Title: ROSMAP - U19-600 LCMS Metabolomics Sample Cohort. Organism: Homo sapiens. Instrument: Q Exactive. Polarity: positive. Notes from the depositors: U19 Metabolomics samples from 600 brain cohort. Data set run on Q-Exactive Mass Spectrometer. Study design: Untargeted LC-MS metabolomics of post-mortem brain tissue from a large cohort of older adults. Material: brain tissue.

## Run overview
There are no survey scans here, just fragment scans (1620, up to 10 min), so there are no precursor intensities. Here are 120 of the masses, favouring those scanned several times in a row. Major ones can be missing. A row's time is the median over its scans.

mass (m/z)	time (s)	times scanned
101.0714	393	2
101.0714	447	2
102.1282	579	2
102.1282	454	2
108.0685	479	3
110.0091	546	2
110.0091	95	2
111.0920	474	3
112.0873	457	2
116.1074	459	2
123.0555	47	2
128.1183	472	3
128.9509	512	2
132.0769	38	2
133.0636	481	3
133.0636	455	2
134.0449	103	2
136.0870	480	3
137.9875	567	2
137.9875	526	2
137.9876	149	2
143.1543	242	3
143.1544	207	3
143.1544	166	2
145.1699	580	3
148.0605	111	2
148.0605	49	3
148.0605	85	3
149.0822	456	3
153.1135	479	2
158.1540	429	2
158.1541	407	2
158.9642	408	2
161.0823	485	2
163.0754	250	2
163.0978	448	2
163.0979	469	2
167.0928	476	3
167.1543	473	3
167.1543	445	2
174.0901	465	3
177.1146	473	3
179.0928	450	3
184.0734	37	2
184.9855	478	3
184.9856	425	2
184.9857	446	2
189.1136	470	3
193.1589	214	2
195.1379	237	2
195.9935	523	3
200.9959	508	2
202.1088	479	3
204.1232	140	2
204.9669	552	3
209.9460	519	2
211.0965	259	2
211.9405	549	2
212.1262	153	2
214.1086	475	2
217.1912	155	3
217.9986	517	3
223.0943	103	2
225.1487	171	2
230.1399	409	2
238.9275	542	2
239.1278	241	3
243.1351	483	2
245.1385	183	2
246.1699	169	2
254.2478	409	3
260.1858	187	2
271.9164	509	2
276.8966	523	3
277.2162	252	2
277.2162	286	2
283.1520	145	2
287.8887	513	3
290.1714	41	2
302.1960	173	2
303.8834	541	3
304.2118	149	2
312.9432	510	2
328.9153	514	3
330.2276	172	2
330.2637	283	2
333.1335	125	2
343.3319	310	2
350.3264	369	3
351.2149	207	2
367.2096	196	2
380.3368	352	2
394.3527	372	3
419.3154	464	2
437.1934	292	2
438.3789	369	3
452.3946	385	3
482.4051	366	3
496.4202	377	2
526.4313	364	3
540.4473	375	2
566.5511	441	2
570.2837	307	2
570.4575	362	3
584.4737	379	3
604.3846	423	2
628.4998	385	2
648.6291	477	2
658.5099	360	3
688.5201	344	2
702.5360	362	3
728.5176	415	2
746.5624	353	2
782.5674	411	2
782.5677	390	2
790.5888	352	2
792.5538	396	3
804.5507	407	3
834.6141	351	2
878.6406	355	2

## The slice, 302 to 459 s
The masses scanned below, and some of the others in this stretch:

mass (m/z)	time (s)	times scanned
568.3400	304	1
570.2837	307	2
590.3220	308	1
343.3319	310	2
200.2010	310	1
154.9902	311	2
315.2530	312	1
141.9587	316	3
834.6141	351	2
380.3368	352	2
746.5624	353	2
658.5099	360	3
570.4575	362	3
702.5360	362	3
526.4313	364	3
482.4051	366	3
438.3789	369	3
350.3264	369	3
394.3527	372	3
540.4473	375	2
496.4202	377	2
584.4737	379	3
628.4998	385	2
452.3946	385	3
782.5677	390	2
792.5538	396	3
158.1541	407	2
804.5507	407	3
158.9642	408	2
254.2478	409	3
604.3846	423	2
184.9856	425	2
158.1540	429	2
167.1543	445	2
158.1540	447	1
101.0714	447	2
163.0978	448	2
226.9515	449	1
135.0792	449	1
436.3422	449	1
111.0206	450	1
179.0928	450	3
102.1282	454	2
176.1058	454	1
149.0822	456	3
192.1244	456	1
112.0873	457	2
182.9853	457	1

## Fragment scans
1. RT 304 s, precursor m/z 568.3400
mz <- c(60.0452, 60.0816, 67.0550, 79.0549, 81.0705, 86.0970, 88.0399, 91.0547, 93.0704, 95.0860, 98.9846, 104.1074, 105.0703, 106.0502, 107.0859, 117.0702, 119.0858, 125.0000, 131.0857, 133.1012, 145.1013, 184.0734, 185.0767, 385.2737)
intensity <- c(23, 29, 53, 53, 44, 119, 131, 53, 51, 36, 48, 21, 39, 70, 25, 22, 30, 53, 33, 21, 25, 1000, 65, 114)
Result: Level 3: LPC 22:6 | C30H50NO7P | [M+H]+.
Fragment ions:
184.0734 C5H15NO4P+
125.0000 C2H6O4P+
106.0502 C3H8NO3+
98.9846 H4O4P+
93.0704 C7H9+
91.0547 C7H7+
88.0399 C3H6NO2+
86.0970 C5H12N+
81.0705 C6H9+
79.0549 C6H7+
67.0550 C5H7+

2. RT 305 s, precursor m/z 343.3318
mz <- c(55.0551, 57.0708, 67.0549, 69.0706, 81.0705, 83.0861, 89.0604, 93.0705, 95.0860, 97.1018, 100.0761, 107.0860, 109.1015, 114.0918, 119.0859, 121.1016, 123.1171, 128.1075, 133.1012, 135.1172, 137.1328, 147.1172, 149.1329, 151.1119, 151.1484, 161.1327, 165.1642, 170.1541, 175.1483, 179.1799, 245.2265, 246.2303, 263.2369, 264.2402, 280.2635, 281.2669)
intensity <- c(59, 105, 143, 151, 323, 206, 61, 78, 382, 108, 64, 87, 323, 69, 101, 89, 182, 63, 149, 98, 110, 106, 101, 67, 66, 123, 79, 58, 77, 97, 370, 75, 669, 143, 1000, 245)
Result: Fragments with one fitting formula: 170.1541 C10H20NO+, 151.1484 C11H19+, 137.1328 C10H17+, 135.1172 C10H15+, 133.1012 C10H13+, 128.1075 C7H14NO+, 123.1171 C9H15+, 121.1016 C9H13+, 119.0859 C9H11+, 114.0918 C6H12NO+, 109.1015 C8H13+, 107.0860 C8H11+, 100.0761 C5H10NO+, 97.1018 C7H13+, 95.0860 C7H11+, 93.0705 C7H9+, 89.0604 C4H9O2+, 83.0861 C6H11+, 81.0705 C6H9+, 69.0706 C5H9+, 67.0549 C5H7+. Ranked ion formulas (unconfirmed): C20H43N2O2+ 0.42.

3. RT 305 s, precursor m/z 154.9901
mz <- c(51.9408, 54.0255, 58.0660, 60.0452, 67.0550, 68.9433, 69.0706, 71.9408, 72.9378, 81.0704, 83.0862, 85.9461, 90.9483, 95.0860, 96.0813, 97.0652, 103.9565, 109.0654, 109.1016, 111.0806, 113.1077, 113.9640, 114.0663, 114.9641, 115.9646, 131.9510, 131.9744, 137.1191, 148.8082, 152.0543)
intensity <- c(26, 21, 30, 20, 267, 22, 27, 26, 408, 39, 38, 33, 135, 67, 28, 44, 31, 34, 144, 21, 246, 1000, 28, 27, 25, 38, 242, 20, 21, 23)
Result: Reads as iron adduct ion (FeC4H7N2O+). Estimated probability 0.94.

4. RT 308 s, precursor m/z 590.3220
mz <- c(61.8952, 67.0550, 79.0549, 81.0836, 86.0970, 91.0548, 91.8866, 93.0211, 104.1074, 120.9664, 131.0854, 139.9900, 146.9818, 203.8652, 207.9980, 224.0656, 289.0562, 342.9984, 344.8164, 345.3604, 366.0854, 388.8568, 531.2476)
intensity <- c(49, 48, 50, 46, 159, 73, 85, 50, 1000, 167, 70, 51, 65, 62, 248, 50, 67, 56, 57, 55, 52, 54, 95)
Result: Appears at about the same time as scan 1, and together they fit one molecule, C30H50NO7P, as [M+H]+ there and [M+Na]+ here. Tentatively the lipid LPC 22:6 (C30H50NO7P, [M+Na]+). Estimated probability 0.63.
Fragment ions:
224.0656 C5H16NNaO5P+
207.9980 C3H8NNaO6P+
146.9818 C2H5NaO4P+
131.0854 C10H11+
104.1074 C5H14NO+
91.0548 C7H7+
86.0970 C5H12N+
79.0549 C6H7+
67.0550 C5H7+

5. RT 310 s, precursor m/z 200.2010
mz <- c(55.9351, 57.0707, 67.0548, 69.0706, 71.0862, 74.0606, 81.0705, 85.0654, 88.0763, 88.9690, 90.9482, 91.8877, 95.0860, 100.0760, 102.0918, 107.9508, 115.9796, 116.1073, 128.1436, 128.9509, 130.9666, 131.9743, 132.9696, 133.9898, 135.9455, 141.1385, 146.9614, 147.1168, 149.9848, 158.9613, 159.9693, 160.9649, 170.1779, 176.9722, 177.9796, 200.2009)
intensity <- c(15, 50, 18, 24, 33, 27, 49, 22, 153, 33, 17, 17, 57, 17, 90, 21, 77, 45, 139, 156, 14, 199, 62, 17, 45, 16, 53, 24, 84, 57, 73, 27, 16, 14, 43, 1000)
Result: Ion C12H26NO+, likely [M+H]+ of C12H25NO; structure open.

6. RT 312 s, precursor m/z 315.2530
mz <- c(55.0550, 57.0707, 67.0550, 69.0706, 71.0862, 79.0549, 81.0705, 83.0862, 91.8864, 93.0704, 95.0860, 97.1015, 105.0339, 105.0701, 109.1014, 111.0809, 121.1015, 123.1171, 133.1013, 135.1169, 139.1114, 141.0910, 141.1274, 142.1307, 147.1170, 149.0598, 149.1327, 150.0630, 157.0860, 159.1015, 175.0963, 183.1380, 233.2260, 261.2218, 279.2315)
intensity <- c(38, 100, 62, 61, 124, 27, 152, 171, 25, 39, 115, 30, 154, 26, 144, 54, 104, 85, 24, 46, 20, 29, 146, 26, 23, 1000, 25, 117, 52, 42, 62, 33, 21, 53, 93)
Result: Composition C18H35O4+; not identified further.

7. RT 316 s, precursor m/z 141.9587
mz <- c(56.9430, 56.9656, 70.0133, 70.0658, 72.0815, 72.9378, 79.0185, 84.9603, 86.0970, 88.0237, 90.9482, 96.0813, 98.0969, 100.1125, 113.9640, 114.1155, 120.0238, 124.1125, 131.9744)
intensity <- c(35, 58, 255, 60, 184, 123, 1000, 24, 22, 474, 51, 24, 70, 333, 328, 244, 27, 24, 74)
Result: Reads as iron adduct ion (FeC3H4NO2+). A better scan would help confirm this. Estimated probability 0.95.

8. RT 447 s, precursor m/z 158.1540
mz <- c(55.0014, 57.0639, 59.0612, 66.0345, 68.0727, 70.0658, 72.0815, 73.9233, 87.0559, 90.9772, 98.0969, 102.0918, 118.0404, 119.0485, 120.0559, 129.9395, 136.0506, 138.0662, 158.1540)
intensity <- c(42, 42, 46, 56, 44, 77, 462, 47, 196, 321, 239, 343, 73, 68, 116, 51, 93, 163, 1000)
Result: Ion C9H20NO+, likely [M+H]+ of C9H19NO; structure open.

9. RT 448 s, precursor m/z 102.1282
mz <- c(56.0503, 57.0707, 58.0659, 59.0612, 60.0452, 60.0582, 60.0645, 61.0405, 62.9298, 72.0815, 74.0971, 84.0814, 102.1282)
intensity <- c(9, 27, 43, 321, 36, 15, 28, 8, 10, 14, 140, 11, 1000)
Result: Composition C6H16N+; not identified further.

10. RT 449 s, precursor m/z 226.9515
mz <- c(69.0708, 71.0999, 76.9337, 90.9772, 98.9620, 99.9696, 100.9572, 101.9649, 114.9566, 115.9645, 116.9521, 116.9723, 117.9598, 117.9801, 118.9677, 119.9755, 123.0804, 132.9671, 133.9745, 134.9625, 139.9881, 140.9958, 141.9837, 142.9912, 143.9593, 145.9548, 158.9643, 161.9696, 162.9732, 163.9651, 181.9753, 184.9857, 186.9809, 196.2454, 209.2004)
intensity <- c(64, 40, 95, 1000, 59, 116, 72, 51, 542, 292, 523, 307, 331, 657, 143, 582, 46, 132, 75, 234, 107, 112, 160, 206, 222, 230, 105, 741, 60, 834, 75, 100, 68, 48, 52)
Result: Reads as salt cluster ion. Estimated probability 0.80.

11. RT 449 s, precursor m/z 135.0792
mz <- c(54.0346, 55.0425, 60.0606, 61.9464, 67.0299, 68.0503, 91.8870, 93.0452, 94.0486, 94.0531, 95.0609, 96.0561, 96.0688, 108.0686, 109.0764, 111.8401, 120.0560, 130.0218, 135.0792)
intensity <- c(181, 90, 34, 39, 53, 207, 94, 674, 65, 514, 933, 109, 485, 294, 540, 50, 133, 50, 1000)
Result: Precursor loses HCN to 108.0686. Fragments with one fitting formula: 120.0560 C6H6N3+, 96.0561 C4H6N3+, 95.0609 C5H7N2+, 93.0452 C5H5N2+.

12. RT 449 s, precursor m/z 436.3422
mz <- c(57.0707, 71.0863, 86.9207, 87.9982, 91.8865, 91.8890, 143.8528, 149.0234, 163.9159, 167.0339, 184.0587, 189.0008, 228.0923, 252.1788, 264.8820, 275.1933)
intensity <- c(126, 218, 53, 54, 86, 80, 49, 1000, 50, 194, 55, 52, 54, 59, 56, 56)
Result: Composition C26H46NO4+; not identified further. A better scan would help confirm this. Estimated probability 0.95.
Fragment ions:
167.0339 C8H7O4+
149.0234 C8H5O3+
71.0863 C5H11+
57.0707 C4H9+
Candidates for C26H42O4 [M+NH4]+, with the chance of each:
Dinonyl phthalate, CCCCCCCCCOC(=O)c1ccccc1C(=O)OCCCCCCCCC, p=0.11
Octyl decyl phthalate, CCCCCCCCCCOC(=O)c1ccccc1C(=O)OCCCCCCCC, p=0.04
2-octadecoxycarbonylbenzoic acid, CCCCCCCCCCCCCCCCCCOC(=O)c1ccccc1C(=O)O, p=0.04
none of these, p=0.81

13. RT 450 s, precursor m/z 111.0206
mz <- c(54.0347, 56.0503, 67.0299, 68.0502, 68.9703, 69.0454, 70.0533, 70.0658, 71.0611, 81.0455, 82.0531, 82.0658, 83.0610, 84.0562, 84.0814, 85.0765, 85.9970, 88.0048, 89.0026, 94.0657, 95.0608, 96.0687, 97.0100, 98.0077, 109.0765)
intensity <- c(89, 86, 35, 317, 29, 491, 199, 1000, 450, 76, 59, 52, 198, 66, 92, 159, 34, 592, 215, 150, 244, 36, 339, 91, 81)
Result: No annotation.

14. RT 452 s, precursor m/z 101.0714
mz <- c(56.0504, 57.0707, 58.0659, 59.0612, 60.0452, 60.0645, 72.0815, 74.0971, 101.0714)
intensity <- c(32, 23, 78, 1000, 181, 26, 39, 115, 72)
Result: Ion C4H9N2O+, likely [M+H]+ of C4H8N2O; structure open. Estimated probability 0.78.
Fragment ions:
101.0714 C4H9N2O+ (precursor)
60.0452 C2H6NO+
59.0612 C2H7N2+
58.0659 C3H8N+
Candidates for C4H8N2O [M+H]+, with the chance of each:
N-(1-aminoethenyl)acetamide, C=C(N)NC(C)=O, p=0.19
N-(methyliminomethyl)acetamide, CN=CNC(C)=O, p=0.07
none of these, p=0.74

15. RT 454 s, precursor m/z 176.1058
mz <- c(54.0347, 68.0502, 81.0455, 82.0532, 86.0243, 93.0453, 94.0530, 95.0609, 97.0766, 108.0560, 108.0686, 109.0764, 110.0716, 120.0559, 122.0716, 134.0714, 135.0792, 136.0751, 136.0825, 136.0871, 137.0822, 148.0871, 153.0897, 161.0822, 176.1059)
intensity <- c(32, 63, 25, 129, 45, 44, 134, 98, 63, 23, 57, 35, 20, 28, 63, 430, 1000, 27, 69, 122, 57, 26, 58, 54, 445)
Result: Fragments with one fitting formula: 161.0822 C8H9N4+, 137.0822 C6H9N4+, 136.0871 C7H10N3+, 134.0714 C7H8N3+, 122.0716 C6H8N3+, 97.0766 C5H9N2+, 68.0502 C4H6N+.

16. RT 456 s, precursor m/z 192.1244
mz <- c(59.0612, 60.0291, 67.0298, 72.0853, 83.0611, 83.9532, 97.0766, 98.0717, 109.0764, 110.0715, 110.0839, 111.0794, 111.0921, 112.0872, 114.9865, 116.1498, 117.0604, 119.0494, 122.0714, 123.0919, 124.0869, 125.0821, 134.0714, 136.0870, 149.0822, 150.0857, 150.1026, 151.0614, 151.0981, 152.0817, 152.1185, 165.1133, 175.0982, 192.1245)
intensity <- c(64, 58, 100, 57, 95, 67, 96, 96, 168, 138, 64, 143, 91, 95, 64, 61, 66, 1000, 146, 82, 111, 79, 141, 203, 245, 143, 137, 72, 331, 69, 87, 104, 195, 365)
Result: Tentative composition C9H14N5+. Estimated probability 0.88.
Fragment ions:
192.1245 C9H14N5+ (precursor)
175.0982 C9H11N4+
165.1133 C8H13N4+
152.1185 C8H14N3+
151.0981 C7H11N4+
150.1026 C8H12N3+
149.0822 C7H9N4+
136.0870 C7H10N3+
134.0714 C7H8N3+
125.0821 C5H9N4+
124.0869 C6H10N3+
123.0919 C7H11N2+
122.0714 C6H8N3+
112.0872 C5H10N3+
111.0921 C6H11N2+
110.0715 C5H8N3+
109.0764 C6H9N2+
98.0717 C4H8N3+
97.0766 C5H9N2+
83.0611 C4H7N2+
67.0298 C3H3N2+
59.0612 C2H7N2+

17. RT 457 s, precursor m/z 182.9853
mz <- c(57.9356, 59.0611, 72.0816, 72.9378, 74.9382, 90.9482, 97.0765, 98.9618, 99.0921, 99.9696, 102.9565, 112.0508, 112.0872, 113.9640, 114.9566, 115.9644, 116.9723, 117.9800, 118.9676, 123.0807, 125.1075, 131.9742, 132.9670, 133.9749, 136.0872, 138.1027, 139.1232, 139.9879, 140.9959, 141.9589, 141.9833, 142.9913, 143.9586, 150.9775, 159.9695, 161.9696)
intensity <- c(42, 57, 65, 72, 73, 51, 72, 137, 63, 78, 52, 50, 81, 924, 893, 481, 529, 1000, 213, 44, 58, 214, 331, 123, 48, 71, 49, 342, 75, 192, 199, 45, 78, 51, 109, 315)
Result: Reads as inorganic or metal-containing ion. Estimated probability 0.80.

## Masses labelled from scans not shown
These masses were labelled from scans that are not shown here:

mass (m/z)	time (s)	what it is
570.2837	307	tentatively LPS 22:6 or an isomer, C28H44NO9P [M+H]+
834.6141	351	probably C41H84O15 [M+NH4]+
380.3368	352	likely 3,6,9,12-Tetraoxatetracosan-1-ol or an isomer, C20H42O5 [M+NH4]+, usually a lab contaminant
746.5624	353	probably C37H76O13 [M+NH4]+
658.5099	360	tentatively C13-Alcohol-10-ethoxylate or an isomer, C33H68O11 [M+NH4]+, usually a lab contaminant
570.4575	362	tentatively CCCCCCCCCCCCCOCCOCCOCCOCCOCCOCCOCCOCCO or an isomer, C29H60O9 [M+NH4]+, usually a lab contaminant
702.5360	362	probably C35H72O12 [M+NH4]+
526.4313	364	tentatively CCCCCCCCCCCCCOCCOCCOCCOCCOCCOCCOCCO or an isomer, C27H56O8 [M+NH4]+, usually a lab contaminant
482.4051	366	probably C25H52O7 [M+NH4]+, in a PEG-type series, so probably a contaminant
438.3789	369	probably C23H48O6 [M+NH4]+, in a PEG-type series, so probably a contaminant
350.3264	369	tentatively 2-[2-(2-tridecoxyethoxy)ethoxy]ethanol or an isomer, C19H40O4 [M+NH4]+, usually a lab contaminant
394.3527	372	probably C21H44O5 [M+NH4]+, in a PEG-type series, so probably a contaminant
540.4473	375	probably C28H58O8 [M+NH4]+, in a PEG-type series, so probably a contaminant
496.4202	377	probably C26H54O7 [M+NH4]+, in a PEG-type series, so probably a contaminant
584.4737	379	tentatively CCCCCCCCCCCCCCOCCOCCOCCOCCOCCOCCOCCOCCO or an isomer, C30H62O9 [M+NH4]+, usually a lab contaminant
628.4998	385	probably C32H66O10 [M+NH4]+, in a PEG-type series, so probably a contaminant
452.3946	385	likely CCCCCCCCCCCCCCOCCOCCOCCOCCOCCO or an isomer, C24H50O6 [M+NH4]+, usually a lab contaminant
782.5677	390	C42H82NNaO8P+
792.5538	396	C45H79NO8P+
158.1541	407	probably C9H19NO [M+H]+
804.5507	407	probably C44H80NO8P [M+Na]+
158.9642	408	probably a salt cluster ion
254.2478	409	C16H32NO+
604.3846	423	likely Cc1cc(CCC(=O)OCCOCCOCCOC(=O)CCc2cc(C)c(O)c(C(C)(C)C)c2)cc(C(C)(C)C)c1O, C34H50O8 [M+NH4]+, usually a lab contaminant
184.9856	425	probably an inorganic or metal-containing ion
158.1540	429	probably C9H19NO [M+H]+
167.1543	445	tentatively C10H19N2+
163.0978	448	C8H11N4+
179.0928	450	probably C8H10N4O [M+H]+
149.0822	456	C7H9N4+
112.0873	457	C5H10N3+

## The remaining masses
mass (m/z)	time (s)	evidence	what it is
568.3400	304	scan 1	LPC 22:6, C30H50NO7P [M+H]+
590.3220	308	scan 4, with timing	probably [M+Na]+ of the molecule that gives 568.3400 (LPC 22:6)
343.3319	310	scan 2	no label
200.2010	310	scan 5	probably C12H25NO [M+H]+
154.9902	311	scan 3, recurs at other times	probably an iron adduct ion (perhaps background, or a peak's tail)
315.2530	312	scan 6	probably C18H35O4+
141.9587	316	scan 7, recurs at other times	probably an iron adduct ion (perhaps background, or a peak's tail)
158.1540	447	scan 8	probably C9H19NO [M+H]+
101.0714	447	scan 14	probably C4H8N2O [M+H]+
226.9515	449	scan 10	probably a salt cluster ion
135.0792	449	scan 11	no label
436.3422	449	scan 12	probably C26H46NO4+
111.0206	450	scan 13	no label
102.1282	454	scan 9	probably C6H16N+
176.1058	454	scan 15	no label
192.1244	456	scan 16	tentatively C9H14N5+
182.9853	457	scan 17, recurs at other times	probably an inorganic or metal-containing ion (perhaps background, or a peak's tail)

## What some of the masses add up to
- At 304 s, 2 masses probably come from one molecule, LPC 22:6 (C30H50NO7P): 568.3400 [M+H]+ and 590.3220 [M+Na]+.